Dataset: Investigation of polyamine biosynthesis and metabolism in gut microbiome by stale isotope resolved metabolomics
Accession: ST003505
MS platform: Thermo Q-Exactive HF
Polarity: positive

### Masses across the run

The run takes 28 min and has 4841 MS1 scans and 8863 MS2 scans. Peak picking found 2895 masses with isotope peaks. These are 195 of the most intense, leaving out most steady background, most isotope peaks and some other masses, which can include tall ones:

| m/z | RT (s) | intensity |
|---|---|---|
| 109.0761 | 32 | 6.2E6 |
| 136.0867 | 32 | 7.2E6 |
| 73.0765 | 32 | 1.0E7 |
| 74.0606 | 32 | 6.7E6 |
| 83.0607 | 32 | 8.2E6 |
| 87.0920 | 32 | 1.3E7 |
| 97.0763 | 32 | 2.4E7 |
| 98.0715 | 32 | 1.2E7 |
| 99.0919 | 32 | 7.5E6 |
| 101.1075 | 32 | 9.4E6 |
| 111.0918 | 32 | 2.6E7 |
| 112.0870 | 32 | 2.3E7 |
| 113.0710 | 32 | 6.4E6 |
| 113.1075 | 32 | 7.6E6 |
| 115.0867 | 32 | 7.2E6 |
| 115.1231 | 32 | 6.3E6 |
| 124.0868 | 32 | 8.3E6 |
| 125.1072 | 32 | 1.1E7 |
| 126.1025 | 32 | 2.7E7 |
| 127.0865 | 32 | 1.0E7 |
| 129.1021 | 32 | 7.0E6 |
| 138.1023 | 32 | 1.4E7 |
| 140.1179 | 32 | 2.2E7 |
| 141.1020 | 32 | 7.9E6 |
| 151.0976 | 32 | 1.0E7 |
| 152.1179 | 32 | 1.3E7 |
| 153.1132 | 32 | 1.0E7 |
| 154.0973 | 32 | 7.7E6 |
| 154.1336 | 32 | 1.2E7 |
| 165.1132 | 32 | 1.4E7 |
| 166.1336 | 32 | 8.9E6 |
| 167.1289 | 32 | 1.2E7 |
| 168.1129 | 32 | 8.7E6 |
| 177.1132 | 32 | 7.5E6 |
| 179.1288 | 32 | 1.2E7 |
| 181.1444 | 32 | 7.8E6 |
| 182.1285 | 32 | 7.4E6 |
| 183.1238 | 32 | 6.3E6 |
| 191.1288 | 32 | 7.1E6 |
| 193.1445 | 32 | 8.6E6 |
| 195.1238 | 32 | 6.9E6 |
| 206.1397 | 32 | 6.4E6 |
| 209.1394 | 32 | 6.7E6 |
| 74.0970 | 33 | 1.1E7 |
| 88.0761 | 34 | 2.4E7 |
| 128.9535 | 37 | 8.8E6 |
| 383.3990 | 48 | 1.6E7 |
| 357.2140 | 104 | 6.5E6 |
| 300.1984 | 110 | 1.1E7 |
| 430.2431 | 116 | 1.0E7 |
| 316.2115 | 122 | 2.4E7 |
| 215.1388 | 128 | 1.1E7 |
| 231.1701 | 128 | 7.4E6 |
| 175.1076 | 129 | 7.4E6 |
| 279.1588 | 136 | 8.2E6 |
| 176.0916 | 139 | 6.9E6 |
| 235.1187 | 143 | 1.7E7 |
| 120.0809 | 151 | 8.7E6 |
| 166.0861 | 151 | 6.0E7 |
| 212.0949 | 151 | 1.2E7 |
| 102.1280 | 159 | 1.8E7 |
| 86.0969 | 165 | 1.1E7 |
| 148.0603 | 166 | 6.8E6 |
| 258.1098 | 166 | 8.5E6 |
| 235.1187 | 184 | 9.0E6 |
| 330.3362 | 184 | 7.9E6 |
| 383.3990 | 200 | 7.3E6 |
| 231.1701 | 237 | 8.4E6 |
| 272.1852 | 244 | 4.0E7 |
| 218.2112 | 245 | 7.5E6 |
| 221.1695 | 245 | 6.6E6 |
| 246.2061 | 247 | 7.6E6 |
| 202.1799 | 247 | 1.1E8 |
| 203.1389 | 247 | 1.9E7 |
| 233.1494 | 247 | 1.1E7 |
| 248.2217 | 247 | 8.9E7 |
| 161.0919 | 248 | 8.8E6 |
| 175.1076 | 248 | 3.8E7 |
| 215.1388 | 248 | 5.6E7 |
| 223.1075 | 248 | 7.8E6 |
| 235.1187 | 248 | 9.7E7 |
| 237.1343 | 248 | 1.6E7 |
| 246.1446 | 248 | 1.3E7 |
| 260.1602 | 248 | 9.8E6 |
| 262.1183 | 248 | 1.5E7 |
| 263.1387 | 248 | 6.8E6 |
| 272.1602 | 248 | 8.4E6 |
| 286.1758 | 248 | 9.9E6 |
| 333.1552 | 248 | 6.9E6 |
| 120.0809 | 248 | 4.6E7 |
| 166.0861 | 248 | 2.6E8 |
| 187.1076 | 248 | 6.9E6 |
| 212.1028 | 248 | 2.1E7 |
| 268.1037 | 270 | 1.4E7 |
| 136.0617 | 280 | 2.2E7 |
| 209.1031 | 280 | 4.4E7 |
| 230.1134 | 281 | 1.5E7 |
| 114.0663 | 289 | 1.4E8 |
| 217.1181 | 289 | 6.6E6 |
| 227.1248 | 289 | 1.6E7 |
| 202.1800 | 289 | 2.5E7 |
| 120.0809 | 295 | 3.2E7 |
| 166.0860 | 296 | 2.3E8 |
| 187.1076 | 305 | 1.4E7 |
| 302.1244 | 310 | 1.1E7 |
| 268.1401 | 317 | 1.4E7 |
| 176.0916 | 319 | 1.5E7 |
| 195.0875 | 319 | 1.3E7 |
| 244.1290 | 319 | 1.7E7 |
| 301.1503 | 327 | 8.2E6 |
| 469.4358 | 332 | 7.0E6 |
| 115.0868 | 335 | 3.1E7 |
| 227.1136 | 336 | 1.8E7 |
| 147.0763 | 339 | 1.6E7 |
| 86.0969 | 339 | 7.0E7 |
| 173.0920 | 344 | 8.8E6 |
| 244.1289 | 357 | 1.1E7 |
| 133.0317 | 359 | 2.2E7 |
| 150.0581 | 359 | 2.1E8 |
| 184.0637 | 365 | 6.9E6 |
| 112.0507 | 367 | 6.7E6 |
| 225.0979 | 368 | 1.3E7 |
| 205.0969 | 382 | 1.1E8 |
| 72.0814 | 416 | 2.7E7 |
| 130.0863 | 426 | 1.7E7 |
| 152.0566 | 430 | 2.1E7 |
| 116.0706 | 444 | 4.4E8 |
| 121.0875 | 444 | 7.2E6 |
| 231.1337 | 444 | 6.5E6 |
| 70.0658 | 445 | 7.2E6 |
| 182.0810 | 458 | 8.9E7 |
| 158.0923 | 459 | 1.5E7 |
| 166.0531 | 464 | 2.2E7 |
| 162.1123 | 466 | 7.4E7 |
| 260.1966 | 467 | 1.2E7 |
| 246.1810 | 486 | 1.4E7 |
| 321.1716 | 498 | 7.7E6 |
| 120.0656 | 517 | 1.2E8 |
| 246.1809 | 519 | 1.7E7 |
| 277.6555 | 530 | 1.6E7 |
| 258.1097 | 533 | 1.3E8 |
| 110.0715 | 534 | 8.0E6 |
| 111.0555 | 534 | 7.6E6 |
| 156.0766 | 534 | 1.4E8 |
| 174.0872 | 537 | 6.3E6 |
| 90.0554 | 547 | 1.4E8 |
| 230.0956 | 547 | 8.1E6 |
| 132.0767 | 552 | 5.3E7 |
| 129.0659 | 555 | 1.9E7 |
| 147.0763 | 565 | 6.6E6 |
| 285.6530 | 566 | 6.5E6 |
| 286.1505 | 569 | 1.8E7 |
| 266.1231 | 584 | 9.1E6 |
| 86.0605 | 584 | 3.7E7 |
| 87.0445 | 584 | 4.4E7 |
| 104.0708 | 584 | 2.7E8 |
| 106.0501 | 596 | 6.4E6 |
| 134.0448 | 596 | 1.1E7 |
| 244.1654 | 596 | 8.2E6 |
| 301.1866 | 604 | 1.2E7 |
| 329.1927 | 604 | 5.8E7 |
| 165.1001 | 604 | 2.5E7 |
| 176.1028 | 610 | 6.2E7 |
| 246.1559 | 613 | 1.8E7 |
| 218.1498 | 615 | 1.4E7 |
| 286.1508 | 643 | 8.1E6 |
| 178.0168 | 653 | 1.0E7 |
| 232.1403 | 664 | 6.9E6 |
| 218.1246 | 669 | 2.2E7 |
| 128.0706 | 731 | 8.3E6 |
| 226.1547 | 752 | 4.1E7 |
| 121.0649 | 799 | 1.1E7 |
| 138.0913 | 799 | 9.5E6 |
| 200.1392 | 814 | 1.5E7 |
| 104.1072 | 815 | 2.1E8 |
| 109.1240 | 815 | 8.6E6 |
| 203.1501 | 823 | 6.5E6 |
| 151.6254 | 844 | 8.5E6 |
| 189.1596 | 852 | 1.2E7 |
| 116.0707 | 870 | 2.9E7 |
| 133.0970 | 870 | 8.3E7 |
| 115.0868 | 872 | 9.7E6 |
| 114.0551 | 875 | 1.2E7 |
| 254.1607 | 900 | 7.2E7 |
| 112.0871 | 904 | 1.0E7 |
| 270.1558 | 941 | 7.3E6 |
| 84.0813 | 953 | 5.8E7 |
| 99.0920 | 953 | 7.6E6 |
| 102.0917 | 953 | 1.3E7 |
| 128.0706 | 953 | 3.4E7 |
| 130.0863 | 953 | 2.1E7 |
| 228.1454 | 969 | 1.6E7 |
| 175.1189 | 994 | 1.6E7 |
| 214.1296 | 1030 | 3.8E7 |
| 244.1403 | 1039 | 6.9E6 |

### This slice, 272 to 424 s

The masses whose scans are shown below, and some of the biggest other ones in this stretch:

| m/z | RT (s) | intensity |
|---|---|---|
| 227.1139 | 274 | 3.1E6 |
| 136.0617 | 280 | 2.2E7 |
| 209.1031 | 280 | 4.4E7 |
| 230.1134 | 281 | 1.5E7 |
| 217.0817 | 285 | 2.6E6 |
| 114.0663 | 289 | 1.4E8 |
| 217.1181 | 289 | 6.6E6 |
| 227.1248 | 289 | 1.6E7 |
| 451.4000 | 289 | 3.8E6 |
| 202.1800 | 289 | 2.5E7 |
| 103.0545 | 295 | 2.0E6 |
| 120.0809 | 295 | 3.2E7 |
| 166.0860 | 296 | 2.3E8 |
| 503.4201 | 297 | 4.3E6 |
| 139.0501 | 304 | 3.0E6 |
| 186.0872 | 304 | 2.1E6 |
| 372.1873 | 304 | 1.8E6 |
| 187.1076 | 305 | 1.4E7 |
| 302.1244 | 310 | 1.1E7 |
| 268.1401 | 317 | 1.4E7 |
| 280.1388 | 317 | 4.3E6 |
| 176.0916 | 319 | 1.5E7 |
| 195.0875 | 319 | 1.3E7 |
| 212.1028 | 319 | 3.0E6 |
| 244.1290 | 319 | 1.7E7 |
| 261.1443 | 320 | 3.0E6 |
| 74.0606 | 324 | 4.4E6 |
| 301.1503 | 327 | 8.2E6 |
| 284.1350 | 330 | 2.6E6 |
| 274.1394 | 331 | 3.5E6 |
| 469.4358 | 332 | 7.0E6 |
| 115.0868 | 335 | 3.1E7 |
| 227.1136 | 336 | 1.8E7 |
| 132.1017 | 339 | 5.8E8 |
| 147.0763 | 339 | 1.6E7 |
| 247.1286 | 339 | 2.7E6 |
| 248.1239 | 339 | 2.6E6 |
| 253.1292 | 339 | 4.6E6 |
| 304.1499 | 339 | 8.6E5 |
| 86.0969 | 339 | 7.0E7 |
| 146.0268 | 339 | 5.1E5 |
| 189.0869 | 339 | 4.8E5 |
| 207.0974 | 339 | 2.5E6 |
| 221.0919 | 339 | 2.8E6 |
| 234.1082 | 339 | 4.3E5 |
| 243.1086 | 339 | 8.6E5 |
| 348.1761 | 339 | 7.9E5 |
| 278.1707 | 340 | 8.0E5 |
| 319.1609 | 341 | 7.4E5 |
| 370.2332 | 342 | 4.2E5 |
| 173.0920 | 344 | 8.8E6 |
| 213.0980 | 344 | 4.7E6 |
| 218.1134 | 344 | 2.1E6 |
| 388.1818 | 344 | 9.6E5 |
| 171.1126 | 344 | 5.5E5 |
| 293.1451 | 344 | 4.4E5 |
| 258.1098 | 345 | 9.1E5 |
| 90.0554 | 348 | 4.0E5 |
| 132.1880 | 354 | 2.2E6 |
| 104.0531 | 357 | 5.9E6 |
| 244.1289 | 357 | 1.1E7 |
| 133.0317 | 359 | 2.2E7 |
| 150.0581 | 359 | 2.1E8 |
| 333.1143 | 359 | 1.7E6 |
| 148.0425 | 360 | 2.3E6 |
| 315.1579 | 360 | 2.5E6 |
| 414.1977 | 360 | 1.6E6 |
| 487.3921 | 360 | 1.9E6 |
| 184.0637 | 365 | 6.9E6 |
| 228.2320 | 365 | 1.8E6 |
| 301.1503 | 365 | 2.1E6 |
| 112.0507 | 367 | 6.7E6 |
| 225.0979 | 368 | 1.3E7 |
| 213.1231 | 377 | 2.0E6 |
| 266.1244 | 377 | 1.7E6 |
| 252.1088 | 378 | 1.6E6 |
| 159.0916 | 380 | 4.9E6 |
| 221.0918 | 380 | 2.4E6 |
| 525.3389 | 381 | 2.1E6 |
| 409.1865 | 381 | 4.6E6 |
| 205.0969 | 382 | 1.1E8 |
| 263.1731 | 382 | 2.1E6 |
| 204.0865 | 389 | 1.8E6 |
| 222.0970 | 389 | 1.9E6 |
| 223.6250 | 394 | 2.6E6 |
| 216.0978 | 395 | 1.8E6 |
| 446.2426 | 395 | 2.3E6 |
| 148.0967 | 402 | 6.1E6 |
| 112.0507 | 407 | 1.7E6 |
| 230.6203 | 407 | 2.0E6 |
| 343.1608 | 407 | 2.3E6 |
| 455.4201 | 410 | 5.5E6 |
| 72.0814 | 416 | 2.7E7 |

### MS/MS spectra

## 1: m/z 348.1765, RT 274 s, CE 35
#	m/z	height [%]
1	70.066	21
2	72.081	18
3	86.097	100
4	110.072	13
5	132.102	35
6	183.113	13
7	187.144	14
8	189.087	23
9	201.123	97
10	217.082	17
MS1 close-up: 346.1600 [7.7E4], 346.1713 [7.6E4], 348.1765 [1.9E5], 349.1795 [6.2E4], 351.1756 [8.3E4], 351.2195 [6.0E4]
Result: Likely formula C14H25N3O7 ([M+H]+, ion C14H26N3O7+). Class: Polypeptides.
Peak formulas, by exact mass:
  m/z 70.066 C4H8N+
  m/z 72.081 C4H10N+
  m/z 86.097 C5H12N+
  m/z 110.072 C5H8N3+
  m/z 132.102 C6H14NO2+
  m/z 183.113 C9H15N2O2+
  m/z 187.144 C9H19N2O2+
  m/z 189.087 C7H13N2O4+
  m/z 201.123 C9H17N2O3+
  m/z 217.082 C8H13N2O5+

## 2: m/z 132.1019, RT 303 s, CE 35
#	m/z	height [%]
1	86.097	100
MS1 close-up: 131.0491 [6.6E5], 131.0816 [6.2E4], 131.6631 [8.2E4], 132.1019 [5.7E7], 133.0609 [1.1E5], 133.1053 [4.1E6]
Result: Ion formula C6H14NO2+; adduct and structure open. Class: Carboxylic acids and derivatives. Possibly formed in the source.
Peak formulas, by exact mass:
  m/z 86.097 C5H12N+ loss of CH2O2

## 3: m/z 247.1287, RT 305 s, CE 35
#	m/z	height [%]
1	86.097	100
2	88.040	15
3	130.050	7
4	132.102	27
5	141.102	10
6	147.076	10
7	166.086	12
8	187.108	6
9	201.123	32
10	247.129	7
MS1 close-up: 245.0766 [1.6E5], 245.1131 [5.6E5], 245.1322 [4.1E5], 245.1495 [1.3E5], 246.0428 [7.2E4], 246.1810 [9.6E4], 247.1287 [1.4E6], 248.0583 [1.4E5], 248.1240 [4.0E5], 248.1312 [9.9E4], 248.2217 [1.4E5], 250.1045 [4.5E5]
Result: Likely formula C10H18N2O5 ([M+H]+, ion C10H19N2O5+).
Peak formulas, by exact mass:
  m/z 86.097 C5H12N+
  m/z 88.040 C3H6NO2+
  m/z 130.050 C5H8NO3+
  m/z 132.102 C6H14NO2+
  m/z 141.102 C7H13N2O+
  m/z 147.076 C5H11N2O3+
  m/z 166.086 C9H12NO2+
  m/z 187.108 C8H15N2O3+ loss of C2H4O2
  m/z 201.123 C9H17N2O3+ loss of CH2O2
  m/z 247.129 C10H19N2O5+ precursor
Ranked candidates for C10H18N2O5 [M+H]+:
  beta-Aspartylleucine, CC(C)CC(NC(=O)CC(N)C(=O)O)C(=O)O, p=43%
  Asp-Ile, CCC(C)C(NC(=O)C(N)CC(=O)O)C(=O)O, p=3%
  not listed, p=54%

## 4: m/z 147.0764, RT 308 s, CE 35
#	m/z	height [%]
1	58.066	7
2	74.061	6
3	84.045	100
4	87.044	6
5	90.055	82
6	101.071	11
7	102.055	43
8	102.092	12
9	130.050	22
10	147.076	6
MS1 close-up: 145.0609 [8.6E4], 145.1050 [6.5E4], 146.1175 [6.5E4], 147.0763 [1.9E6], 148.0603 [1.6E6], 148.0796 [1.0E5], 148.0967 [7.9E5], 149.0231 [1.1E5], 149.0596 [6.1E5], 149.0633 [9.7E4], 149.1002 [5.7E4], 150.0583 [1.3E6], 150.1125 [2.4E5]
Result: Likely formula C5H10N2O3 ([M+H]+, ion C5H11N2O3+). Class: Carboxylic acids and derivatives.
Peak formulas, by exact mass:
  m/z 58.066 C3H8N+ loss of C2H3NO3
  m/z 74.061 C3H8NO+ loss of C2H3NO2
  m/z 84.045 C4H6NO+ loss of CH5NO2
  m/z 87.044 C4H7O2+ loss of CH4N2O
  m/z 90.055 C3H8NO2+ loss of C2H3NO
  m/z 101.071 C4H9N2O+ loss of CH2O2
  m/z 102.055 C4H8NO2+ loss of CH3NO
  m/z 130.050 C5H8NO3+ loss of NH3
  m/z 147.076 C5H11N2O3+ precursor
Ranked candidates for C5H10N2O3 [M+H]+:
  Glycyl-Alanine, CC(NC(=O)CN)C(=O)O, p=7%
  Glutamine, NC(=O)CCC(N)C(=O)O, p=5%
  not listed, p=88%

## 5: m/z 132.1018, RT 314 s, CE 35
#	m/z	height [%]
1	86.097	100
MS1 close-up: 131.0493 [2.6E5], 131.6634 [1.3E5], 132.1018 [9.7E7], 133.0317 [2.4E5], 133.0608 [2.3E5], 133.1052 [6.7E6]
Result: Ion formula C6H14NO2+; adduct and structure open. Class: Carboxylic acids and derivatives. Possibly formed in the source.
Peak formulas, by exact mass:
  m/z 86.097 C5H12N+ loss of CH2O2

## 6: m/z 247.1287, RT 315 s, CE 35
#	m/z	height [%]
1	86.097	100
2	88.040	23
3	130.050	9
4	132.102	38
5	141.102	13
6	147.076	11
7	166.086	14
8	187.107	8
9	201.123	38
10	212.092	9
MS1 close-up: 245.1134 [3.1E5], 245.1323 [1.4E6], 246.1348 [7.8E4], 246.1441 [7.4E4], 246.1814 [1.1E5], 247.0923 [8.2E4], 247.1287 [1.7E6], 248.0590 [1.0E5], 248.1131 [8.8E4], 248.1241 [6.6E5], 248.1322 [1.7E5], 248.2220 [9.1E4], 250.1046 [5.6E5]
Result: Ion formula C10H19N2O5+; adduct and structure open.
Peak formulas, by exact mass:
  m/z 86.097 C5H12N+
  m/z 88.040 C3H6NO2+
  m/z 130.050 C5H8NO3+
  m/z 132.102 C6H14NO2+
  m/z 141.102 C7H13N2O+
  m/z 147.076 C5H11N2O3+
  m/z 166.086 C9H12NO2+
  m/z 187.107 C8H15N2O3+ loss of C2H4O2
  m/z 201.123 C9H17N2O3+ loss of CH2O2
  m/z 212.092 C10H14NO4+ loss of H2O + NH3

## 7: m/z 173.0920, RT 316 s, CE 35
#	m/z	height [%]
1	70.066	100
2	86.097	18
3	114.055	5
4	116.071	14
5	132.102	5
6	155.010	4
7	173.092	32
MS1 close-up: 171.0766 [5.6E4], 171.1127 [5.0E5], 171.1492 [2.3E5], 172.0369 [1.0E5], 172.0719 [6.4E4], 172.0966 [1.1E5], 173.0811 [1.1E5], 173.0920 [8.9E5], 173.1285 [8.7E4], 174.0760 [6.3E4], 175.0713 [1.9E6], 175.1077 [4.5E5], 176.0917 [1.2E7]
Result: Glycyl-L-proline, NCC(=O)N1CCCC1C(=O)O or a close isomer (C7H12N2O3, [M+H]+). Class: Carboxylic acids and derivatives.
Peak formulas, by exact mass:
  m/z 70.066 C4H8N+
  m/z 86.097 C5H12N+ loss of C2HNO3
  m/z 114.055 C5H8NO2+ loss of C2H5NO
  m/z 116.071 C5H10NO2+ loss of C2H3NO
  m/z 173.092 C7H13N2O3+ precursor

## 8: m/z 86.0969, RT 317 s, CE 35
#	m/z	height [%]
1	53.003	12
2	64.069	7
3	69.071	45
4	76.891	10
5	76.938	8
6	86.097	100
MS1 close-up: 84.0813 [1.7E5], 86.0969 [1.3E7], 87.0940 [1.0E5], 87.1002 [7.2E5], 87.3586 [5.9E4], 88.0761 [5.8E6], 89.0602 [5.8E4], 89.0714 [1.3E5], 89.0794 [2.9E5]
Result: This mass peaks at the same time as that of scan 2, which has this ion among its fragments, so it may be a piece broken off in the ion source. Without that clue: Precursor loses NH3 to 69.071. Small ions: 69.071 C5H9+. No formula scored well. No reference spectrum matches.

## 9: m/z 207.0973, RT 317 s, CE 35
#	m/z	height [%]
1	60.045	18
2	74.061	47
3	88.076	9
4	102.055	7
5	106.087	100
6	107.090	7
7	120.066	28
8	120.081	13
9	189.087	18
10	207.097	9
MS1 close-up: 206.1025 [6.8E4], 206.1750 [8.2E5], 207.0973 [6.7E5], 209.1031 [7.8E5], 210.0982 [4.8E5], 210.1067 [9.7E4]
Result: Likely formula C7H14N2O5 ([M+H]+, ion C7H15N2O5+). Class: Carboxylic acids and derivatives.
Peak formulas, by exact mass:
  m/z 60.045 C2H6NO+
  m/z 74.061 C3H8NO+
  m/z 88.076 C4H10NO+
  m/z 102.055 C4H8NO2+
  m/z 106.087 C4H12NO2+
  m/z 120.066 C4H10NO3+ loss of C3H5NO2
  m/z 189.087 C7H13N2O4+ loss of H2O
  m/z 207.097 C7H15N2O5+ precursor
Ranked candidates for C7H14N2O5 [M+H]+:
  Serinylthreonine, CC(O)C(NC(=O)C(N)CO)C(=O)O, p=39%
  2-amino-3-[(2S)-2-amino-3-hydroxypropanoyl]oxybutanoic acid, CC(OC(=O)C(N)CO)C(N)C(=O)O, p=4%
  not listed, p=57%

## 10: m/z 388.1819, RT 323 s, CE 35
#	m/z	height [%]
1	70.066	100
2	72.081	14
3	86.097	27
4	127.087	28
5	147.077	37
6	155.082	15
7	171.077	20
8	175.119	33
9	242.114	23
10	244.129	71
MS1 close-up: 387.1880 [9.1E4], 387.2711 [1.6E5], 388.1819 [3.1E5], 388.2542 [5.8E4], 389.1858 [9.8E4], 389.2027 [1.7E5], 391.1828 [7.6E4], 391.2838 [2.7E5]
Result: Small ions: 171.077 C7H11N2O3+, 155.082 C7H11N2O2+, 147.077 C5H11N2O3+, 127.087 C6H11N2O+, 86.097 C5H12N+, 72.081 C4H10N+, 70.066 C4H8N+. Possible markers: 86.097 (leucine or isoleucine immonium), 70.066 (proline immonium). Formula candidates: C15H26N5O7+ 0.26. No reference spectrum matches.

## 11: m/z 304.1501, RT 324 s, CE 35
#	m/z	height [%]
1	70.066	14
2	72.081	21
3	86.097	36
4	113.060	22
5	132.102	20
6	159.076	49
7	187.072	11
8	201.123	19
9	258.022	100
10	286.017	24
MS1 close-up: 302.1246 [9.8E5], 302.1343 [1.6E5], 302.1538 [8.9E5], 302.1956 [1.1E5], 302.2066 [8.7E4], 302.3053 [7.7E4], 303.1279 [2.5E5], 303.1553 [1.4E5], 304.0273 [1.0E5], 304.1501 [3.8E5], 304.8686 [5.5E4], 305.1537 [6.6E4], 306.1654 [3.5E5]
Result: Likely formula C12H21N3O6 ([M+H]+, ion C12H22N3O6+).
Peak formulas, by exact mass:
  m/z 70.066 C4H8N+
  m/z 72.081 C4H10N+
  m/z 86.097 C5H12N+
  m/z 113.060 C6H9O2+
  m/z 132.102 C6H14NO2+
  m/z 159.076 C6H11N2O3+
  m/z 187.072 C7H11N2O4+
  m/z 201.123 C9H17N2O3+

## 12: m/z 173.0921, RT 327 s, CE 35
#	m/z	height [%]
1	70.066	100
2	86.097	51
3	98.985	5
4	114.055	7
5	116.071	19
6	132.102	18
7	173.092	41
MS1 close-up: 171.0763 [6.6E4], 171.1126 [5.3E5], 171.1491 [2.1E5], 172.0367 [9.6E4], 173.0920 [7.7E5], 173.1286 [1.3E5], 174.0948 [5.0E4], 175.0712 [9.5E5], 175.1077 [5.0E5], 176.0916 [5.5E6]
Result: Likely Glycyl-L-proline, NCC(=O)N1CCCC1C(=O)O or a close isomer (C7H12N2O3, [M+H]+). Class: Carboxylic acids and derivatives.
Peak formulas, by exact mass:
  m/z 70.066 C4H8N+
  m/z 86.097 C5H12N+ loss of C2HNO3
  m/z 114.055 C5H8NO2+ loss of C2H5NO
  m/z 116.071 C5H10NO2+ loss of C2H3NO
  m/z 173.092 C7H13N2O3+ precursor

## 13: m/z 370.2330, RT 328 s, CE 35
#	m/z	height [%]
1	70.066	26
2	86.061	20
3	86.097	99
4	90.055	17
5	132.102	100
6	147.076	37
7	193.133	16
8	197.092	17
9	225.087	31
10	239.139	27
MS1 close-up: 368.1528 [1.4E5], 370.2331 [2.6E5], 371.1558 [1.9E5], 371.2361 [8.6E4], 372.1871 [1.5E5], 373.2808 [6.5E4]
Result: Ion formula probably C18H32N3O5+.
Peak formulas, by exact mass:
  m/z 70.066 C4H8N+
  m/z 86.061 C4H8NO+
  m/z 86.097 C5H12N+
  m/z 90.055 C3H8NO2+
  m/z 132.102 C6H14NO2+
  m/z 147.076 C5H11N2O3+
  m/z 193.133 C11H17N2O+
  m/z 197.092 C9H13N2O3+
  m/z 225.087 C10H13N2O4+
  m/z 239.139 C12H19N2O3+

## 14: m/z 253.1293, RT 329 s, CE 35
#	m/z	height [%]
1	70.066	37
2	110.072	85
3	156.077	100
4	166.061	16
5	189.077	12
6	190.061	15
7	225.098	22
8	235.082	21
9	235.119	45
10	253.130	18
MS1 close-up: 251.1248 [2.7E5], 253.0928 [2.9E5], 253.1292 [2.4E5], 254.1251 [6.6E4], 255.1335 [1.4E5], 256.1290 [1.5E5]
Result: Likely formula C11H16N4O3 ([M+H]+, ion C11H17N4O3+). Class: Carboxylic acids and derivatives.
Peak formulas, by exact mass:
  m/z 70.066 C4H8N+
  m/z 110.072 C5H8N3+
  m/z 156.077 C6H10N3O2+ loss of C5H7NO
  m/z 166.061 C7H8N3O2+ loss of C4H9NO
  m/z 189.077 C9H9N4O+
  m/z 190.061 C9H8N3O2+
  m/z 225.098 C9H13N4O3+ loss of C2H4
  m/z 235.119 C11H15N4O2+ loss of H2O
  m/z 253.130 C11H17N4O3+ precursor
Ranked candidates for C11H16N4O3 [M+H]+:
  Pro-His, O=C(O)C(Cc1cnc[nH]1)NC(=O)C1CCCN1, p=38%
  not listed, p=62%

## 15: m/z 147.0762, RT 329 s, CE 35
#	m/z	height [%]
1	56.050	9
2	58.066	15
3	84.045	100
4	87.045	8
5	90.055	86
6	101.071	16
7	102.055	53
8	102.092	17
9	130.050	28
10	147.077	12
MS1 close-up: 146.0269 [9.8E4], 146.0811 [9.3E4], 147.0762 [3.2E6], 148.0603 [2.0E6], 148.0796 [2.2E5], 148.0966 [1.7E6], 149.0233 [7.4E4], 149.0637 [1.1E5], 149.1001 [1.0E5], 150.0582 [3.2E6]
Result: Ion formula C5H11N2O3+; adduct and structure open. Class: Carboxylic acids and derivatives.
Peak formulas, by exact mass:
  m/z 56.050 C3H6N+ loss of C2H5NO3
  m/z 58.066 C3H8N+ loss of C2H3NO3
  m/z 84.045 C4H6NO+ loss of CH5NO2
  m/z 87.045 C4H7O2+ loss of CH4N2O
  m/z 90.055 C3H8NO2+ loss of C2H3NO
  m/z 101.071 C4H9N2O+ loss of CH2O2
  m/z 102.055 C4H8NO2+ loss of CH3NO
  m/z 130.050 C5H8NO3+ loss of NH3
  m/z 147.077 C5H11N2O3+ precursor

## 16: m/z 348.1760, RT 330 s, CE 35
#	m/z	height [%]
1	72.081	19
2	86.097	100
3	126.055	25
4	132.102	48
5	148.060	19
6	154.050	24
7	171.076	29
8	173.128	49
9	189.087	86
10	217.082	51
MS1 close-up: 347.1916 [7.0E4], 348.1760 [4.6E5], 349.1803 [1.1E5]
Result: Likely formula C14H25N3O7 ([M+H]+, ion C14H26N3O7+).
Peak formulas, by exact mass:
  m/z 72.081 C4H10N+
  m/z 86.097 C5H12N+
  m/z 126.055 C6H8NO2+
  m/z 132.102 C6H14NO2+
  m/z 148.060 C5H10NO4+
  m/z 154.050 C7H8NO3+
  m/z 171.076 C7H11N2O3+
  m/z 173.128 C8H17N2O2+
  m/z 189.087 C7H13N2O4+
  m/z 217.082 C8H13N2O5+

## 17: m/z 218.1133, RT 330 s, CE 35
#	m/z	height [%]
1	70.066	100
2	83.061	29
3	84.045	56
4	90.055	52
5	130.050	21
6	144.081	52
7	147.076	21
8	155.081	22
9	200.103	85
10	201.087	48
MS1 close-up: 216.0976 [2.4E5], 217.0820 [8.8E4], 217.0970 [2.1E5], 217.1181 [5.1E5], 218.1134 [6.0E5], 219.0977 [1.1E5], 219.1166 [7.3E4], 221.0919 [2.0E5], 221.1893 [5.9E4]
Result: Likely formula C8H15N3O4 ([M+H]+, ion C8H16N3O4+). Class: Carboxylic acids and derivatives.
Peak formulas, by exact mass:
  m/z 70.066 C4H8N+
  m/z 83.061 C4H7N2+
  m/z 84.045 C4H6NO+
  m/z 90.055 C3H8NO2+
  m/z 130.050 C5H8NO3+ loss of C3H8N2O
  m/z 147.076 C5H11N2O3+ loss of C3H5NO
  m/z 155.081 C7H11N2O2+ loss of CH5NO2
  m/z 200.103 C8H14N3O3+ loss of H2O
  m/z 201.087 C8H13N2O4+ loss of NH3
Ranked candidates for C8H15N3O4 [M+H]+:
  H-Gln-Ala-OH, CC(NC(=O)C(N)CCC(N)=O)C(=O)O, p=36%
  not listed, p=64%

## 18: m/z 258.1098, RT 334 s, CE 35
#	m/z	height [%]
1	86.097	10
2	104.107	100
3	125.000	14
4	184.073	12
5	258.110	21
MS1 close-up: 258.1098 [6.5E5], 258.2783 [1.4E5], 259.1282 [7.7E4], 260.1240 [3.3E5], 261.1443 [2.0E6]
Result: [M]+, C8H21NO6P, C[N+](C)(C)CCOP(=O)(O)OCC(O)CO, Glycero-3-phosphocholine [level 2]. Class: Lipids and lipid-like molecules > Glycerophospholipids.
Peak formulas, by exact mass:
  m/z 86.097 C5H12N+
  m/z 104.107 C5H14NO+
  m/z 125.000 C2H6O4P+
  m/z 184.073 C5H15NO4P+ loss of C3H6O2
  m/z 258.110 C8H21NO6P+ precursor

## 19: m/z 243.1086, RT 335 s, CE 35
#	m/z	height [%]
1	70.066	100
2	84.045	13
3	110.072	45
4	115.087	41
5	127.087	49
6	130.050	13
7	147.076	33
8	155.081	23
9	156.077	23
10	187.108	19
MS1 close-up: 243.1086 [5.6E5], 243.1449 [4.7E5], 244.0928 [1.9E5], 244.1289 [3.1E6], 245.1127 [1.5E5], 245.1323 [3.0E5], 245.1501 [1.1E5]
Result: Ion formula C9H15N4O4+; adduct and structure open. Class: Carboxylic acids and derivatives.
Peak formulas, by exact mass:
  m/z 70.066 C4H8N+
  m/z 84.045 C4H6NO+
  m/z 110.072 C5H8N3+
  m/z 115.087 C5H11N2O+
  m/z 127.087 C6H11N2O+
  m/z 130.050 C5H8NO3+
  m/z 147.076 C5H11N2O3+ loss of C4H4N2O
  m/z 155.081 C7H11N2O2+ loss of C2H4N2O2
  m/z 156.077 C6H10N3O2+ loss of C3H5NO2
  m/z 187.108 C8H15N2O3+ loss of CN2O

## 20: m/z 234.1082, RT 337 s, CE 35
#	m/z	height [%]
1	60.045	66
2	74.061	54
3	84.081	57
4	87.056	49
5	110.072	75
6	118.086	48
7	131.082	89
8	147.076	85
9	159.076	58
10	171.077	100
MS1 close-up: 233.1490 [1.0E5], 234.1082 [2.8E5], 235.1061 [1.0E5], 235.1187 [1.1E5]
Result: Likely formula C8H15N3O5 ([M+H]+, ion C8H16N3O5+).
Peak formulas, by exact mass:
  m/z 60.045 C2H6NO+
  m/z 74.061 C3H8NO+
  m/z 84.081 C5H10N+
  m/z 87.056 C3H7N2O+
  m/z 110.072 C5H8N3+
  m/z 118.086 C5H12NO2+
  m/z 131.082 C5H11N2O2+
  m/z 147.076 C5H11N2O3+ loss of C3H5NO2
  m/z 159.076 C6H11N2O3+ loss of C2H5NO2
  m/z 171.077 C7H11N2O3+ loss of CH5NO2

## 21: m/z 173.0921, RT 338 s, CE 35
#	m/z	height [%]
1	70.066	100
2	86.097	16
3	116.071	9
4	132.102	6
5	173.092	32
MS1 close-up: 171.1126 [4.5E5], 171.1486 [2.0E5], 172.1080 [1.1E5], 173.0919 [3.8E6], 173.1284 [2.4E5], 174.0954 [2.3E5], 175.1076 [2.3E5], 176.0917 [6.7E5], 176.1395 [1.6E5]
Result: Glycyl-L-proline, NCC(=O)N1CCCC1C(=O)O or a close isomer (C7H12N2O3, [M+H]+). Class: Carboxylic acids and derivatives.
Peak formulas, by exact mass:
  m/z 70.066 C4H8N+
  m/z 86.097 C5H12N+ loss of C2HNO3
  m/z 116.071 C5H10NO2+ loss of C2H3NO
  m/z 173.092 C7H13N2O3+ precursor

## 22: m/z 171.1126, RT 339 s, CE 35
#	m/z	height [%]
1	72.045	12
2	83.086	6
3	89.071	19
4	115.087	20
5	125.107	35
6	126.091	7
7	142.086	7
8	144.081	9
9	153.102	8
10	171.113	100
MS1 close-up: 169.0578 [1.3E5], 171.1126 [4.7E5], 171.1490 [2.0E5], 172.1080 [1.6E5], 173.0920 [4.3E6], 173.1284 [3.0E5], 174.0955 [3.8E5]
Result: Ion formula C8H15N2O2+; adduct and structure open.
Peak formulas, by exact mass:
  m/z 72.045 C3H6NO+ loss of C5H9NO
  m/z 83.086 C6H11+ loss of C2H4N2O2
  m/z 89.071 C3H9N2O+ loss of C5H6O
  m/z 115.087 C5H11N2O+ loss of C3H4O
  m/z 125.107 C7H13N2+ loss of CH2O2
  m/z 126.091 C7H12NO+ loss of CH3NO
  m/z 142.086 C7H12NO2+ loss of CH3N
  m/z 153.102 C8H13N2O+ loss of H2O
  m/z 171.113 C8H15N2O2+ precursor

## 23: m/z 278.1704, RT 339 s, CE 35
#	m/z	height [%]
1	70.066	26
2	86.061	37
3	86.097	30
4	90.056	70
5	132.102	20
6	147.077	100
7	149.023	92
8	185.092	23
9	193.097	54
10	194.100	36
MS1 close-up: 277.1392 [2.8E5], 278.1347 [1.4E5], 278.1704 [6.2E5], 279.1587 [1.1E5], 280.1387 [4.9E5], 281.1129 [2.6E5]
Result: Ion formula C11H24N3O5+; adduct and structure open. Another ion of the same compound would help confirm this.
Peak formulas, by exact mass:
  m/z 70.066 C4H8N+
  m/z 86.061 C4H8NO+
  m/z 86.097 C5H12N+
  m/z 90.056 C3H8NO2+
  m/z 132.102 C6H14NO2+
  m/z 147.077 C5H11N2O3+
  m/z 149.023 C8H5O3+
  m/z 185.092 C8H13N2O3+
  m/z 193.097 C10H13N2O2+

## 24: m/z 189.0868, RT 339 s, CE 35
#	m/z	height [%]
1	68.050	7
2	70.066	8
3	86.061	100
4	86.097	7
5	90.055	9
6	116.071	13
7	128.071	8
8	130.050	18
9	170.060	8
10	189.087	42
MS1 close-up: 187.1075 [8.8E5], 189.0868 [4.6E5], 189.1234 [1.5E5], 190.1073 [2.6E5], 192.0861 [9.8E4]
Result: This mass peaks at the same time as that of scan 1, whose fragments include this mass, so it may be a piece broken off in the ion source. From this scan alone: Likely formula C7H12N2O4 ([M+H]+, ion C7H13N2O4+). Class: Carboxylic acids and derivatives.
Peak formulas, by exact mass:
  m/z 68.050 C4H6N+
  m/z 70.066 C4H8N+
  m/z 86.061 C4H8NO+
  m/z 86.097 C5H12N+
  m/z 90.055 C3H8NO2+ loss of C4H5NO2
  m/z 116.071 C5H10NO2+ loss of C2H3NO2
  m/z 128.071 C6H10NO2+ loss of CH3NO2
  m/z 130.050 C5H8NO3+ loss of C2H5NO
  m/z 189.087 C7H13N2O4+ precursor
Ranked candidates for C7H12N2O4 [M+H]+:
  O=C(O)CNC(=O)C1CC(O)CN1, p=26%
  not listed, p=74%

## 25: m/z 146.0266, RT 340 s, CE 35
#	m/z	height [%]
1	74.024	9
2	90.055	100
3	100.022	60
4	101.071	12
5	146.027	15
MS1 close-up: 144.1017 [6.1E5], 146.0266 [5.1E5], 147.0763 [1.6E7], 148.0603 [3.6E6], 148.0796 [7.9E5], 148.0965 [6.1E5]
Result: Ion formula probably C5H8NO2S+.

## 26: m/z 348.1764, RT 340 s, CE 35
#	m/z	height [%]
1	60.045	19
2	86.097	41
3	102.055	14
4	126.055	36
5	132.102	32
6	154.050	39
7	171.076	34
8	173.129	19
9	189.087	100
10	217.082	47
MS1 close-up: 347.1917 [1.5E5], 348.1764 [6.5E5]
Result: Likely formula C14H25N3O7 ([M+H]+, ion C14H26N3O7+).
Peak formulas, by exact mass:
  m/z 60.045 C2H6NO+
  m/z 86.097 C5H12N+
  m/z 102.055 C4H8NO2+
  m/z 126.055 C6H8NO2+
  m/z 132.102 C6H14NO2+
  m/z 154.050 C7H8NO3+
  m/z 171.076 C7H11N2O3+
  m/z 173.129 C8H17N2O2+
  m/z 189.087 C7H13N2O4+
  m/z 217.082 C8H13N2O5+
Ranked candidates for C14H25N3O7 [M+H]+:
  Ser-Glu-Leu, CC(C)CC(NC(=O)C(CCC(=O)O)NC(=O)C(N)CO)C(=O)O, p=24%
  Ser-Glu-Ile, CCC(C)C(NC(=O)C(CCC(=O)O)NC(=O)C(N)CO)C(=O)O, p=7%
  not listed, p=69%

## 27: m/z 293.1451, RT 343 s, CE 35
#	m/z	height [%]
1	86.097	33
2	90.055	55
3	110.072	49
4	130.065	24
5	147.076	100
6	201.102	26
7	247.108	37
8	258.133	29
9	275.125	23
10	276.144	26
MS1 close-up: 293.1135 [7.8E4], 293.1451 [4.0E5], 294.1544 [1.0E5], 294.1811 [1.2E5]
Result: This mass peaks at the same time as that of scan 4, and the two masses fit one molecule, C5H10N2O3, as [M+H]+ there and [2M+H]+ here. [2M+H]+ of C5H10N2O3; a weak lead is Glycyl-Alanine, CC(NC(=O)CN)C(=O)O or something close to it. Class: Carboxylic acids and derivatives. Another ion of the same compound would help confirm this.
Peak formulas, by exact mass:
  m/z 86.097 C5H12N+
  m/z 90.055 C3H8NO2+
  m/z 110.072 C5H8N3+
  m/z 130.065 C9H8N+
  m/z 147.076 C5H11N2O3+
  m/z 258.133 C10H18N4O4+•

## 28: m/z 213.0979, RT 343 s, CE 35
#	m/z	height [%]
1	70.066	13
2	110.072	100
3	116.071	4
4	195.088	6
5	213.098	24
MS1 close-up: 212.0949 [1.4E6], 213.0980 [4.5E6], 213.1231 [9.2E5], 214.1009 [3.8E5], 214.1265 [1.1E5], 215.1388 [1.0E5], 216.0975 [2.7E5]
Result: Ion formula C8H13N4O3+; adduct and structure open. Class: Carboxylic acids and derivatives.
Peak formulas, by exact mass:
  m/z 70.066 C4H8N+
  m/z 110.072 C5H8N3+
  m/z 116.071 C5H10NO2+ loss of C3H3N3O
  m/z 195.088 C8H11N4O2+ loss of H2O
  m/z 213.098 C8H13N4O3+ precursor

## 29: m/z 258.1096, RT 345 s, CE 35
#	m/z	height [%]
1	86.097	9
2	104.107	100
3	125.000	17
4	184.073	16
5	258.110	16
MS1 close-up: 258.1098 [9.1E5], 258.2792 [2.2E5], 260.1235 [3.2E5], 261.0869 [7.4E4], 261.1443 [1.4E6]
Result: C8H20NO6P, seen as [M+H]+. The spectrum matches Glycero-3-phosphocholine, C[N+](C)(C)CCOP(=O)([O-])OCC(O)CO (MSI level 2). Class: Glycerophospholipids.
Peak formulas, by exact mass:
  m/z 86.097 C5H12N+
  m/z 104.107 C5H14NO+
  m/z 125.000 C2H6O4P+
  m/z 184.073 C5H15NO4P+ loss of C3H6O2
  m/z 258.110 C8H21NO6P+ precursor

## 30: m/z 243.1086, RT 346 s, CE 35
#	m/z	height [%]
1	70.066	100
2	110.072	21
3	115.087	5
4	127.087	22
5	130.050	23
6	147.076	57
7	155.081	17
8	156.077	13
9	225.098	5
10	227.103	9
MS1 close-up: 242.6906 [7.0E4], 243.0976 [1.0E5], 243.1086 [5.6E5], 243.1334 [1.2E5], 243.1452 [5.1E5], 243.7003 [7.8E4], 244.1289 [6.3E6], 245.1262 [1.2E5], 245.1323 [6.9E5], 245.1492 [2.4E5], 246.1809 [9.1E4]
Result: Ion formula C9H15N4O4+; adduct and structure open. Class: Carboxylic acids and derivatives.
Peak formulas, by exact mass:
  m/z 70.066 C4H8N+
  m/z 110.072 C5H8N3+
  m/z 115.087 C5H11N2O+
  m/z 127.087 C6H11N2O+
  m/z 130.050 C5H8NO3+
  m/z 147.076 C5H11N2O3+ loss of C4H4N2O
  m/z 155.081 C7H11N2O2+ loss of C2H4N2O2
  m/z 156.077 C6H10N3O2+ loss of C3H5NO2
  m/z 225.098 C9H13N4O3+ loss of H2O

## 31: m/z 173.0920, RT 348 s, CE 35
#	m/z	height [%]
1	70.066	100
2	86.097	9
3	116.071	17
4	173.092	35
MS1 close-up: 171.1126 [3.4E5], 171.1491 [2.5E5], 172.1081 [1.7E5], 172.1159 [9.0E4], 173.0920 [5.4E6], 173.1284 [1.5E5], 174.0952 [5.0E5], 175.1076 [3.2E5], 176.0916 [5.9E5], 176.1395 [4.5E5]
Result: Ion formula C7H13N2O3+; adduct and structure open. Class: Carboxylic acids and derivatives.
Peak formulas, by exact mass:
  m/z 70.066 C4H8N+
  m/z 86.097 C5H12N+ loss of C2HNO3
  m/z 116.071 C5H10NO2+ loss of C2H3NO
  m/z 173.092 C7H13N2O3+ precursor

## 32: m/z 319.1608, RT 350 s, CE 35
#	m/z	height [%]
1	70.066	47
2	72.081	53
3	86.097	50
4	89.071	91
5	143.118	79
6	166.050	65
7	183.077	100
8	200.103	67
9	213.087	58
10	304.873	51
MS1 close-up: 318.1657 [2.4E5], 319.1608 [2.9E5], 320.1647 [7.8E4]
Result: Likely formula C12H22N4O6 ([M+H]+, ion C12H23N4O6+). Class: Polypeptides.
Peak formulas, by exact mass:
  m/z 70.066 C4H8N+
  m/z 72.081 C4H10N+
  m/z 86.097 C5H12N+
  m/z 89.071 C3H9N2O+
  m/z 143.118 C7H15N2O+
  m/z 166.050 C8H8NO3+
  m/z 183.077 C8H11N2O3+
  m/z 200.103 C8H14N3O3+
  m/z 213.087 C9H13N2O4+
Ranked candidates for C12H22N4O6 [M+H]+:
  Ala-Gln-Thr, CC(N)C(=O)NC(CCC(N)=O)C(=O)NC(C(=O)O)C(C)O, p=13%
  not listed, p=87%

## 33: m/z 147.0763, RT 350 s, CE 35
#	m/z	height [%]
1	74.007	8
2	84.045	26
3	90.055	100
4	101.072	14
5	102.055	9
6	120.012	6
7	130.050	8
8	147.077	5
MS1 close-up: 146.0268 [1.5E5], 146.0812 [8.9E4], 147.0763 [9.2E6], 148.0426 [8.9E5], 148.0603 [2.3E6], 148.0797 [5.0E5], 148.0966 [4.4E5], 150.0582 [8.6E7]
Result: Ion formula C5H11N2O3+; adduct and structure open. Class: Carboxylic acids and derivatives. Possibly formed in the source.
Peak formulas, by exact mass:
  m/z 84.045 C4H6NO+ loss of CH5NO2
  m/z 90.055 C3H8NO2+ loss of C2H3NO
  m/z 101.072 C4H9N2O+ loss of CH2O2
  m/z 102.055 C4H8NO2+ loss of CH3NO
  m/z 130.050 C5H8NO3+ loss of NH3
  m/z 147.077 C5H11N2O3+ precursor

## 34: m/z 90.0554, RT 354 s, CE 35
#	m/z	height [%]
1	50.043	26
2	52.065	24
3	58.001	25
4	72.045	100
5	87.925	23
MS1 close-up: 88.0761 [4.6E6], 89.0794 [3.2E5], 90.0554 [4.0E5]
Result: Precursor loses H2O to 72.045. Small ions: 72.045 C3H6NO+. No formula scored well. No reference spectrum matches.

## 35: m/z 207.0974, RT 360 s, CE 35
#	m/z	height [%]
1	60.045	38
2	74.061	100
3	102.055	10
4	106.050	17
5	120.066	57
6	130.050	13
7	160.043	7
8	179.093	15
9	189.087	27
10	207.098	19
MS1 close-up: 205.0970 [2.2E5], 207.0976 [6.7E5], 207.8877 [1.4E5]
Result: [M+H]+ of C7H14N2O5; a weak lead is Serinylthreonine, CC(O)C(NC(=O)C(N)CO)C(=O)O or something close to it. Class: Carboxylic acids and derivatives.
Peak formulas, by exact mass:
  m/z 60.045 C2H6NO+
  m/z 74.061 C3H8NO+
  m/z 102.055 C4H8NO2+
  m/z 106.050 C3H8NO3+
  m/z 120.066 C4H10NO3+ loss of C3H5NO2
  m/z 130.050 C5H8NO3+ loss of C2H7NO2
  m/z 189.087 C7H13N2O4+ loss of H2O
  m/z 207.098 C7H15N2O5+ precursor

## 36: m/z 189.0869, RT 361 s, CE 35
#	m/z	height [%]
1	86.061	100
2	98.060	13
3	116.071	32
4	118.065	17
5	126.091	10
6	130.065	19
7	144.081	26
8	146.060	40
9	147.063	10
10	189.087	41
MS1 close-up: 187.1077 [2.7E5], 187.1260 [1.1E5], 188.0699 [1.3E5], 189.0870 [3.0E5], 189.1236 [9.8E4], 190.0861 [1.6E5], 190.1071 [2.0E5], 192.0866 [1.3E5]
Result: This mass peaks at the same time as that of scan 1, whose fragments include this mass, so it may be a piece formed before the scan. Without that clue: Likely formula C7H12N2O4 ([M+H]+, ion C7H13N2O4+). Class: Carboxylic acids and derivatives.
Peak formulas, by exact mass:
  m/z 86.061 C4H8NO+
  m/z 98.060 C5H8NO+ loss of C2H5NO3
  m/z 116.071 C5H10NO2+ loss of C2H3NO2
  m/z 189.087 C7H13N2O4+ precursor
Ranked candidates for C7H12N2O4 [M+H]+:
  O=C(O)CNC(=O)C1CC(O)CN1, p=21%
  not listed, p=79%

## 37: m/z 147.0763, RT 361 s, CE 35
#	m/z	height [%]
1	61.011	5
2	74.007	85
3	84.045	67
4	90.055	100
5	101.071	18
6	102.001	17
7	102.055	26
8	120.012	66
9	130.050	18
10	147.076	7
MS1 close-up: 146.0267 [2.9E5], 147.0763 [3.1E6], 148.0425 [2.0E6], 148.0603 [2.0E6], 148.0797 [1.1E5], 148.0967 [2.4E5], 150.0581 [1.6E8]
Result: [M+H]+ of C5H10N2O3; a weak lead is Glycyl-Alanine, CC(NC(=O)CN)C(=O)O or something close to it. Class: Carboxylic acids and derivatives.
Peak formulas, by exact mass:
  m/z 84.045 C4H6NO+ loss of CH5NO2
  m/z 90.055 C3H8NO2+ loss of C2H3NO
  m/z 101.071 C4H9N2O+ loss of CH2O2
  m/z 102.055 C4H8NO2+ loss of CH3NO
  m/z 130.050 C5H8NO3+ loss of NH3
  m/z 147.076 C5H11N2O3+ precursor

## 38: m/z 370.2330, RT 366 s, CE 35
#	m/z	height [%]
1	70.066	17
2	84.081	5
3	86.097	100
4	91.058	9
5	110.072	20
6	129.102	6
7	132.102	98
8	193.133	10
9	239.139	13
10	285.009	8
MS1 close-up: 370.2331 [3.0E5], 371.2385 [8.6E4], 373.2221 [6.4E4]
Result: Ion formula probably C18H32N3O5+.
Peak formulas, by exact mass:
  m/z 70.066 C4H8N+
  m/z 84.081 C5H10N+
  m/z 86.097 C5H12N+
  m/z 110.072 C5H8N3+
  m/z 129.102 C6H13N2O+
  m/z 132.102 C6H14NO2+
  m/z 193.133 C11H17N2O+
  m/z 239.139 C12H19N2O3+

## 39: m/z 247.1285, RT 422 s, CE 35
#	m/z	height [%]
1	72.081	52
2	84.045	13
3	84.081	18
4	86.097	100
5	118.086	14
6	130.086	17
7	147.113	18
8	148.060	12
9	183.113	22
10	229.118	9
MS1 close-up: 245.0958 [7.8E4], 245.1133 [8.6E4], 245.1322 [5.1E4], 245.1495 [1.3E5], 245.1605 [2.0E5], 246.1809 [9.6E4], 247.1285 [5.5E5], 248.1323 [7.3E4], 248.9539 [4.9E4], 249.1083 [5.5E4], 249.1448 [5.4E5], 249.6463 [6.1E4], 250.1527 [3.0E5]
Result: Ion formula C10H19N2O5+; adduct and structure open. Class: Carboxylic acids and derivatives.
Peak formulas, by exact mass:
  m/z 72.081 C4H10N+
  m/z 84.045 C4H6NO+
  m/z 84.081 C5H10N+
  m/z 86.097 C5H12N+
  m/z 118.086 C5H12NO2+
  m/z 130.086 C6H12NO2+
  m/z 147.113 C6H15N2O2+
  m/z 148.060 C5H10NO4+ loss of C5H9NO
  m/z 183.113 C9H15N2O2+ loss of CH2O2 + H2O
  m/z 229.118 C10H17N2O4+ loss of H2O

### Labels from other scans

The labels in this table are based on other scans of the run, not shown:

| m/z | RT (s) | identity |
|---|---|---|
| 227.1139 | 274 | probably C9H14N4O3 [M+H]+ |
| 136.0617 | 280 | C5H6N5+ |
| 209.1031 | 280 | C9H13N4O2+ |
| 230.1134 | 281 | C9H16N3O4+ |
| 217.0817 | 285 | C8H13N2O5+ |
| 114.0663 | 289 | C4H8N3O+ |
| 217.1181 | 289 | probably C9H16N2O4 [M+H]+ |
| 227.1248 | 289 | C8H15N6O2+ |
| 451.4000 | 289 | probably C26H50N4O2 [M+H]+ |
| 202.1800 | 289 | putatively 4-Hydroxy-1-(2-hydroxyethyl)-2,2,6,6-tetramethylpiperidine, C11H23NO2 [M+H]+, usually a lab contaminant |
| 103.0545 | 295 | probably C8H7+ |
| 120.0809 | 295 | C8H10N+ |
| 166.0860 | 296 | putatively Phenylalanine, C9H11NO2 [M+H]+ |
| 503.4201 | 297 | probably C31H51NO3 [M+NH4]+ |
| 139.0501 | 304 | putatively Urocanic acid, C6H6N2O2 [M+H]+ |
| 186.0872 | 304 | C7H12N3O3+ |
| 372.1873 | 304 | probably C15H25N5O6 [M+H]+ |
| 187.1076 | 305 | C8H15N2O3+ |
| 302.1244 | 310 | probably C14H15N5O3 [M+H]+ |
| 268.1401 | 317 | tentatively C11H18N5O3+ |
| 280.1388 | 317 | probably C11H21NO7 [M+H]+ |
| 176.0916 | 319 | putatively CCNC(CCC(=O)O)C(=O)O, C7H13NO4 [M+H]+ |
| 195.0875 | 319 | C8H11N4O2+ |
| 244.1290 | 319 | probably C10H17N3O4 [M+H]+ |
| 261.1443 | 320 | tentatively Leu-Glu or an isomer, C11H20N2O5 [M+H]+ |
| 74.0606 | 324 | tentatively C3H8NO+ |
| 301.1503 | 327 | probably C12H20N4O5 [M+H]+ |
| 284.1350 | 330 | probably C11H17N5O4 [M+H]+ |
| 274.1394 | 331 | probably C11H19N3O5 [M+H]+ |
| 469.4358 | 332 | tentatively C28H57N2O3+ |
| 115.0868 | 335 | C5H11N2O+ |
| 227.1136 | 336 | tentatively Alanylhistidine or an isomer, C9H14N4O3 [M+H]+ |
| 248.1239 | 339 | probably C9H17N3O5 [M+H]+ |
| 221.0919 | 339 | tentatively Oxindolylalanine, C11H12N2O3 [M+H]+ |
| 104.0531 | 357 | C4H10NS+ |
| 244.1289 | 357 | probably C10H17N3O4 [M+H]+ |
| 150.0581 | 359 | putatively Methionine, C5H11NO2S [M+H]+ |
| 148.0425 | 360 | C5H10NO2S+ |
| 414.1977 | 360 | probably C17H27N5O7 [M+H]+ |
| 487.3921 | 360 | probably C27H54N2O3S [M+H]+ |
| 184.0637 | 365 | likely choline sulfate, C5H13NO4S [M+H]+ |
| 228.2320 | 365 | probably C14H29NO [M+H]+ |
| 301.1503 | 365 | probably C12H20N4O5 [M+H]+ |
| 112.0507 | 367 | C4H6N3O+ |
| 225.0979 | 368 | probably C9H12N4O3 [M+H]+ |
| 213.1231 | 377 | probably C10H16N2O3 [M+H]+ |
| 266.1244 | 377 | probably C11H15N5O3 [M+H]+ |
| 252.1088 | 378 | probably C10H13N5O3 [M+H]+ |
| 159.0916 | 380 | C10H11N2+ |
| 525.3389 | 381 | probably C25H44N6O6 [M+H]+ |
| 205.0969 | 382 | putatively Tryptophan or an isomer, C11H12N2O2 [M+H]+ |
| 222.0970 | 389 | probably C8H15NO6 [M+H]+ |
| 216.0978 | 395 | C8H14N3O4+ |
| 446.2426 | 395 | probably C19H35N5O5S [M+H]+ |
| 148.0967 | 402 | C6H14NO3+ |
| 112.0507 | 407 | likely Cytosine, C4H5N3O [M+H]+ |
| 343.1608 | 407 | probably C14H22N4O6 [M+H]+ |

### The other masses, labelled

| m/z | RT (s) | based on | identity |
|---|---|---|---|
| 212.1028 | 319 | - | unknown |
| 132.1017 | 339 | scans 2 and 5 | C6H14NO2+ |
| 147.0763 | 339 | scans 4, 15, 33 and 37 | tentatively Glycyl-Alanine or an isomer, C5H10N2O3 [M+H]+ |
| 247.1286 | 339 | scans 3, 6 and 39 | probably C10H18N2O5 [M+H]+ |
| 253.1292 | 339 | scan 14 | probably C11H16N4O3 [M+H]+ |
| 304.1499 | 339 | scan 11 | probably C12H21N3O6 [M+H]+ |
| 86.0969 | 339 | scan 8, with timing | probably an in-source fragment of the molecule that gives 132.1017 (C6H14NO2+) |
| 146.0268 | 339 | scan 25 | tentatively C5H8NO2S+ |
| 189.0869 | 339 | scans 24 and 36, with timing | C7H13N2O4+, probably an in-source fragment of the molecule that gives 348.1761 (C14H25N3O7) |
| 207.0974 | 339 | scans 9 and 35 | tentatively Serinylthreonine or an isomer, C7H14N2O5 [M+H]+ |
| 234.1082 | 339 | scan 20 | probably C8H15N3O5 [M+H]+ |
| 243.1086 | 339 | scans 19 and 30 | C9H15N4O4+ |
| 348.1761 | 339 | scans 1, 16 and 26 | probably C14H25N3O7 [M+H]+ |
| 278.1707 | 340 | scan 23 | probably C11H24N3O5+ |
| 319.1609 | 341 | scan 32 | probably C12H22N4O6 [M+H]+ |
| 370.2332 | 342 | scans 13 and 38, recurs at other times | tentatively C18H32N3O5+ (perhaps background, or a peak's tail) |
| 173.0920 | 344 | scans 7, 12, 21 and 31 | Glycyl-L-proline or an isomer, C7H12N2O3 [M+H]+ |
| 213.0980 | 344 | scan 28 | C8H13N4O3+ |
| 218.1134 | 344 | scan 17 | probably C8H15N3O4 [M+H]+ |
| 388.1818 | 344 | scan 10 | unknown |
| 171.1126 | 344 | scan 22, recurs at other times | C8H15N2O2+ (perhaps background, or a peak's tail) |
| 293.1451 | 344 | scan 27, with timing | probably [2M+H]+ of the molecule that gives 147.0763 (tentatively Glycyl-Alanine or an isomer) |
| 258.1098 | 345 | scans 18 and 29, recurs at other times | putatively Glycero-3-phosphocholine, C8H21NO6P [M]+ (perhaps background, or a peak's tail) |
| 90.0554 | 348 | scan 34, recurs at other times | unknown (perhaps background, or a peak's tail) |
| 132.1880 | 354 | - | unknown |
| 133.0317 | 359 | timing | probably [M+H-NH3]+ of the molecule that gives 150.0581 (putatively Methionine) |
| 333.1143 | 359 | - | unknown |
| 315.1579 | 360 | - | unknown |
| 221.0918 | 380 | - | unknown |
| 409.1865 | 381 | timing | probably [2M+H]+ of the molecule that gives 205.0969 (putatively Tryptophan or an isomer) |
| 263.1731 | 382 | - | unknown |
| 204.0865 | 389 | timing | probably [M+H-H2O]+ of the molecule that gives 222.0970 (C8H15NO6) |
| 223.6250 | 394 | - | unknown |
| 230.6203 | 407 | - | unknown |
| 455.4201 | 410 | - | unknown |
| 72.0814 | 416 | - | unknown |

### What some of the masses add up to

- At 339 s, 2 masses probably come from one molecule, tentatively Glycyl-Alanine or an isomer (C5H10N2O3): 147.0763 [M+H]+ and 293.1451 [2M+H]+.
- At 339 s, 2 masses probably come from one molecule, C14H25N3O7: 348.1761 [M+H]+ and 189.0869 fragment.
- At 359 s, 2 masses probably come from one molecule, putatively Methionine (C5H11NO2S): 150.0581 [M+H]+ and 133.0317 [M+H-NH3]+.
- At 382 s, 2 masses probably come from one molecule, putatively Tryptophan or an isomer (C11H12N2O2): 205.0969 [M+H]+ and 409.1865 [2M+H]+.
- At 389 s, 2 masses probably come from one molecule, C8H15NO6: 222.0970 [M+H]+ and 204.0865 [M+H-H2O]+.